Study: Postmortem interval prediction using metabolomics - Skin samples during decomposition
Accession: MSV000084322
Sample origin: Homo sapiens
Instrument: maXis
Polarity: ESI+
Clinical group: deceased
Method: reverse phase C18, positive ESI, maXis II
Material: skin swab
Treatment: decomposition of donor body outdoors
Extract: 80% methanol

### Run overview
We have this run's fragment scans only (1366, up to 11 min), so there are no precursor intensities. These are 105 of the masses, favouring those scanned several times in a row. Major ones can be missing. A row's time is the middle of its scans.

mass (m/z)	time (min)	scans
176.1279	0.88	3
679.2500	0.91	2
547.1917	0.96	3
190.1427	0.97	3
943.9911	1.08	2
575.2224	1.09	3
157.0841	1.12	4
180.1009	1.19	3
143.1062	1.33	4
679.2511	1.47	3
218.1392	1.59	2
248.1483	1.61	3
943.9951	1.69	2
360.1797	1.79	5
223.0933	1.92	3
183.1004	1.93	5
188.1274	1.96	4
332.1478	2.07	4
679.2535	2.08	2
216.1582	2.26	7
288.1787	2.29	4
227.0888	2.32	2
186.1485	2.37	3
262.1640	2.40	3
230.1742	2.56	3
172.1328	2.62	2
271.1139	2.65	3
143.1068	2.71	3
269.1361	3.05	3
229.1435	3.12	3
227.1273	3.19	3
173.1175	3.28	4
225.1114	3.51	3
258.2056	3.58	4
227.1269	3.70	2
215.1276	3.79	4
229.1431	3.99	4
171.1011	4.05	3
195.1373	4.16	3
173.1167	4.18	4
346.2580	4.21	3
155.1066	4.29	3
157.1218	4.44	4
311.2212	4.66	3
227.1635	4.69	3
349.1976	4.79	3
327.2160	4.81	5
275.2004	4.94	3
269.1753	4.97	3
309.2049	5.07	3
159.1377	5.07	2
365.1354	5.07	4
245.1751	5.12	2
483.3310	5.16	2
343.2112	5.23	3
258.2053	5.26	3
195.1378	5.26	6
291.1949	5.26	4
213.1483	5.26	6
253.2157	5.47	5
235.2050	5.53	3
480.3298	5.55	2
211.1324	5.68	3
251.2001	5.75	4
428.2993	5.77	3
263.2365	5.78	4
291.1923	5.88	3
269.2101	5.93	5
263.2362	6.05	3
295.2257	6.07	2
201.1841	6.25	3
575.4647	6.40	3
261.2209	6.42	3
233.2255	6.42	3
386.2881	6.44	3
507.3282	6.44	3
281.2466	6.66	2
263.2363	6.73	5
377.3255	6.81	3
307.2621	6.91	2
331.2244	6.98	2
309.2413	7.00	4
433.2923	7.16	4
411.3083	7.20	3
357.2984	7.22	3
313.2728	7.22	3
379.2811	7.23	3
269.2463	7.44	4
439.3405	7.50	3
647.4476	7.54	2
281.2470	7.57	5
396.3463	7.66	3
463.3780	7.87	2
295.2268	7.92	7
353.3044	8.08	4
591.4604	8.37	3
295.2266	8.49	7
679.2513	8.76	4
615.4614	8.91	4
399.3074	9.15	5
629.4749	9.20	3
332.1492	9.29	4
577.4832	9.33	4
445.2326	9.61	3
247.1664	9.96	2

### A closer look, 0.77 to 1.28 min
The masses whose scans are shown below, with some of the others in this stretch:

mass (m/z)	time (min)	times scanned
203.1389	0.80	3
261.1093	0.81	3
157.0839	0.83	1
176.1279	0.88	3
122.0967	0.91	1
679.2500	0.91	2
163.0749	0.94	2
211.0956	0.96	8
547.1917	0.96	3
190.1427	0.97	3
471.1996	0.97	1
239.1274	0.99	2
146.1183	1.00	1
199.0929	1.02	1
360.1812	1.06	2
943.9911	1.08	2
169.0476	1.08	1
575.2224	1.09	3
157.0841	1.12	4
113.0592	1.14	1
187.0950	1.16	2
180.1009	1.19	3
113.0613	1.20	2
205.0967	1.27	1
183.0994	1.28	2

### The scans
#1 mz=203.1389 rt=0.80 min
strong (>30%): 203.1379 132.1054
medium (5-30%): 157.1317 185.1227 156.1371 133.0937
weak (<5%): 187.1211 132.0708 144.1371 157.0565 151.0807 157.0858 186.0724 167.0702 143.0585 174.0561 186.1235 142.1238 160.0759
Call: The ion is C9H19N2O3+. A better scan would help confirm this.

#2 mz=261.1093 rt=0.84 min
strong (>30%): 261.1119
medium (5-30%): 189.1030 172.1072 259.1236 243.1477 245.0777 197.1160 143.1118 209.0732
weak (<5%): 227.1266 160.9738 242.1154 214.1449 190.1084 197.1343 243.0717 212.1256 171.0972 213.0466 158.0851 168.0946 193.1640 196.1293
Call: Tentative composition C15H17O4+. A better scan would help confirm this.

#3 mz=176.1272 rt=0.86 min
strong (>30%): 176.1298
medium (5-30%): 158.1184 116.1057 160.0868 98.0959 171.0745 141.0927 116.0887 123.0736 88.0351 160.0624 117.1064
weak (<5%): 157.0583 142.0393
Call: C8H18NO3+; most likely C8H17NO3 as [M+H]+. No structure assigned. Estimated probability 0.93.
Peaks: 98.0959 C6H12N+ loss of C2H6O3; 116.1057 C6H14NO+ loss of C2H4O2; 141.0927 C8H13O2+ loss of H2O + NH3; 158.1184 C8H16NO2+ loss of H2O; 176.1298 precursor

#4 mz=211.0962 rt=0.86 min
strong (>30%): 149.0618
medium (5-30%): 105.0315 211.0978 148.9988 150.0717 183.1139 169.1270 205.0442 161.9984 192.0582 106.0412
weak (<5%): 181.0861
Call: The ion is C11H15O4+. A better scan would help confirm this. Some main peaks are unassigned, so the spectrum may be mixed.

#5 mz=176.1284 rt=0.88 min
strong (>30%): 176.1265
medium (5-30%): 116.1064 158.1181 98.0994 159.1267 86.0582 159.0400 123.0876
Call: C8H18NO3+; most likely C8H17NO3 as [M+H]+. No structure assigned. Estimated probability 0.72.
Peaks: 116.1064 C6H14NO+ loss of C2H4O2; 158.1181 C8H16NO2+ loss of H2O; 176.1265 precursor
Candidates for C8H17NO3 [M+H]+, with the chance of each: Desosamine, CC(O)CC(C(O)C=O)N(C)C 7%; CC(=O)OC(C)CNCC(C)O (in silico) 3%; none of these 90%

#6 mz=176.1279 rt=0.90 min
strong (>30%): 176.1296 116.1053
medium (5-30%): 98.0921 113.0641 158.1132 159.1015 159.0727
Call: C8H18NO3+; most likely C8H17NO3 as [M+H]+. No structure assigned.

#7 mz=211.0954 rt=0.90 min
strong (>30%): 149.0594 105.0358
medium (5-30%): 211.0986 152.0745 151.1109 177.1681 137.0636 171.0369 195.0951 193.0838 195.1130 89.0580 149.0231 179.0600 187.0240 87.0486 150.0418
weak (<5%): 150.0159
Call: Tentative composition C11H15O4+. Estimated probability 0.67.
Peaks: 89.0580 C4H9O2+; 149.0231 C8H5O3+; 149.0594 C9H9O2+ loss of C2H6O2; 211.0986 precursor
Candidates for C11H14O4 [M+H]+, with the chance of each: 2-(2-Hydroxyethoxy)ethyl benzoate, O=C(OCCOCCO)c1ccccc1 38%; none of these 62%

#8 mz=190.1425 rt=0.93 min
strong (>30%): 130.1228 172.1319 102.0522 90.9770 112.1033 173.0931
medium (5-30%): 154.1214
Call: Neutral losses: H2O to 172.1319, C2H4O2 to 130.1228. Formula: undetermined. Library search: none.

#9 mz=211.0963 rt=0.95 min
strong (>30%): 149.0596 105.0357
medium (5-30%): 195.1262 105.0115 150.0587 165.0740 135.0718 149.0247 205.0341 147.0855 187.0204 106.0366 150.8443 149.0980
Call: The ion is C11H15O4+. A better scan would help confirm this.

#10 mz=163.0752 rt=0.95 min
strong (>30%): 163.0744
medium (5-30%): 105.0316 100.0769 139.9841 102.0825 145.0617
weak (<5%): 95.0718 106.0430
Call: The ion is C10H11O2+. A better scan would help confirm this.

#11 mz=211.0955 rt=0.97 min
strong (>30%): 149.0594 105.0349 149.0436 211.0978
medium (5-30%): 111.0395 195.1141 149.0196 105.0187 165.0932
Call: Tentative composition C11H15O4+. Estimated probability 0.82.
Peaks: 105.0187 C3H5O4+; 105.0349 C7H5O+; 149.0594 C9H9O2+ loss of C2H6O2; 211.0978 precursor
Candidates for C11H14O4 [M+H]+, with the chance of each: 2-(2-Hydroxyethoxy)ethyl benzoate, O=C(OCCOCCO)c1ccccc1 43%; 2-(methoxymethoxy)ethyl benzoate, COCOCCOC(=O)c1ccccc1 4%; none of these 53%

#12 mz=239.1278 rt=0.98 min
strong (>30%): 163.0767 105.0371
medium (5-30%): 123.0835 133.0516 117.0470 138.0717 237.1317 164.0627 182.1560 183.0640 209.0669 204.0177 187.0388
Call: The ion is C13H19O4+. A better scan would help confirm this.

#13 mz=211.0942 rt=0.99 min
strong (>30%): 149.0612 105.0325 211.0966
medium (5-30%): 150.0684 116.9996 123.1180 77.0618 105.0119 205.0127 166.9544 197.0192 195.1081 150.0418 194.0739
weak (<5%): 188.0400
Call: Likely 2-(2-Hydroxyethoxy)ethyl benzoate, O=C(OCCOCCO)c1ccccc1 (C11H14O4, [M+H]+). A better scan would help confirm this. Estimated probability 0.77.
Peaks: 105.0325 C7H5O+ benzoyl; 123.1180 C9H15+ loss of C2O4; 149.0612 C9H9O2+ (*CCOC(=O)c1ccccc1); 211.0966 precursor
Candidates for C11H14O4 [M+H]+, with the chance of each: 2-(2-Hydroxyethoxy)ethyl benzoate, O=C(OCCOCCO)c1ccccc1 77%; none of these 23%

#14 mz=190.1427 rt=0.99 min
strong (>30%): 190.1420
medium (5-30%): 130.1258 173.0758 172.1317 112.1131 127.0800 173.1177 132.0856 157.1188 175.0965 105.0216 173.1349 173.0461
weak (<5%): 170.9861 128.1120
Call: Tentative composition C9H20NO3+. This ion alone may not settle the call.

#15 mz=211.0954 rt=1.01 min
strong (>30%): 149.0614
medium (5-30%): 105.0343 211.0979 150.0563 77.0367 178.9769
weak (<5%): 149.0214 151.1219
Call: Likely 2-(2-Hydroxyethoxy)ethyl benzoate, O=C(OCCOCCO)c1ccccc1 (C11H14O4, [M+H]+). Estimated probability 0.80. Likely class: Benzene and substituted derivatives.
Peaks: 105.0343 C7H5O+ benzoyl; 149.0614 C9H9O2+ (*CCOC(=O)c1ccccc1); 211.0979 precursor
Candidates for C11H14O4 [M+H]+, with the chance of each: 2-(2-Hydroxyethoxy)ethyl benzoate, O=C(OCCOCCO)c1ccccc1 80%; none of these 20%

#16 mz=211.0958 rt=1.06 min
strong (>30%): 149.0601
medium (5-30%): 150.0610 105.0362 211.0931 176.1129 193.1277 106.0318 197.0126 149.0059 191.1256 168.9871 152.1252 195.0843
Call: Likely 2-(2-Hydroxyethoxy)ethyl benzoate, O=C(OCCOCCO)c1ccccc1 (C11H14O4, [M+H]+). Estimated probability 0.74. Likely class: Benzene and substituted derivatives. A better scan would help confirm this.
Peaks: 149.0601 C9H9O2+ (*CCOC(=O)c1ccccc1)
Candidates for C11H14O4 [M+H]+, with the chance of each: 2-(2-Hydroxyethoxy)ethyl benzoate, O=C(OCCOCCO)c1ccccc1 74%; none of these 26%

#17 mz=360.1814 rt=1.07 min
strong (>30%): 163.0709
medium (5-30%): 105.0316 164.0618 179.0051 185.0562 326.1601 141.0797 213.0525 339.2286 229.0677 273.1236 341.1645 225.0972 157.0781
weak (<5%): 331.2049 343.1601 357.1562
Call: Tentative composition C20H26NO5+. A better scan would help confirm this. Some main peaks are unassigned, so the spectrum may be mixed.

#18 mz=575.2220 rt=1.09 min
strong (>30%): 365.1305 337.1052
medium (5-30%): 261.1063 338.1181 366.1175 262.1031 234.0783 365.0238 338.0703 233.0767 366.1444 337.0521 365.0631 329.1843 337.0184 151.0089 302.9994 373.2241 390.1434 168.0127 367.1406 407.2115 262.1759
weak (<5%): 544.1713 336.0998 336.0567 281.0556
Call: Tentative composition C31H36NaO9+. A better scan would help confirm this. Some main peaks are unassigned, so the spectrum may be mixed.

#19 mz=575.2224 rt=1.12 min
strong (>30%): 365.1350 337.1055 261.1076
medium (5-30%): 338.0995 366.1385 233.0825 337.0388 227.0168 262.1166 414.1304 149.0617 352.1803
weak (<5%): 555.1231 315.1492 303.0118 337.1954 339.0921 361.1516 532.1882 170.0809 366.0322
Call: C31H36NaO9+; most likely C31H36O9 as [M+Na]+. No structure assigned. Estimated probability 0.75.
Peaks: 233.0825 C13H13O4+; 261.1076 C13H18NaO4+; 361.1516 C16H25O9+

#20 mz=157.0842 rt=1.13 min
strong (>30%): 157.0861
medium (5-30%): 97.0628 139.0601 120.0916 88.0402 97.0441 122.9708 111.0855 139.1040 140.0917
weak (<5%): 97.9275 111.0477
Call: Tentative composition C8H13O3+. A better scan would help confirm this.

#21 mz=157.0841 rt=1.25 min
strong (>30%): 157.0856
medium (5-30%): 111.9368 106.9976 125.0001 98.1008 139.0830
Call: Tentative composition C8H13O3+. A better scan would help confirm this.

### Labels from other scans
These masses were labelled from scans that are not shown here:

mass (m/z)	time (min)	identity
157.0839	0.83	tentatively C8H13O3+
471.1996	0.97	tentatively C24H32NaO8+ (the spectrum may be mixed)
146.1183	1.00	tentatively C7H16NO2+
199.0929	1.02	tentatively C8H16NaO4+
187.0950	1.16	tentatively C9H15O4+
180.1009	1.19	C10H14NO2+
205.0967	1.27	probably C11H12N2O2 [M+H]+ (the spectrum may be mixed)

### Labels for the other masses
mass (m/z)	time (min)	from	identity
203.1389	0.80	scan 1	probably C9H19N2O3+
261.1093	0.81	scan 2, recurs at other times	tentatively C15H17O4+ (perhaps background, or a peak's tail)
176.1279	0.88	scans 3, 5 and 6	probably C8H17NO3 [M+H]+
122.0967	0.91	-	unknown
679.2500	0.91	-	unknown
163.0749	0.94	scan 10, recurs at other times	probably C10H11O2+ (perhaps background, or a peak's tail)
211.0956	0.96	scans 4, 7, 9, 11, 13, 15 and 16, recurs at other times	likely 2-(2-Hydroxyethoxy)ethyl benzoate, C11H14O4 [M+H]+, usually a lab contaminant (perhaps background, or a peak's tail)
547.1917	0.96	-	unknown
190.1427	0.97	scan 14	tentatively C9H20NO3+
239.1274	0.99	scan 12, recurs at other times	probably C13H19O4+ (perhaps background, or a peak's tail)
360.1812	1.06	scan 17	tentatively C20H26NO5+ (the spectrum may be mixed)
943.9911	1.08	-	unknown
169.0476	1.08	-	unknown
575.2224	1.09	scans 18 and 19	probably C31H36O9 [M+Na]+
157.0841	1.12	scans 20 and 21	tentatively C8H13O3+
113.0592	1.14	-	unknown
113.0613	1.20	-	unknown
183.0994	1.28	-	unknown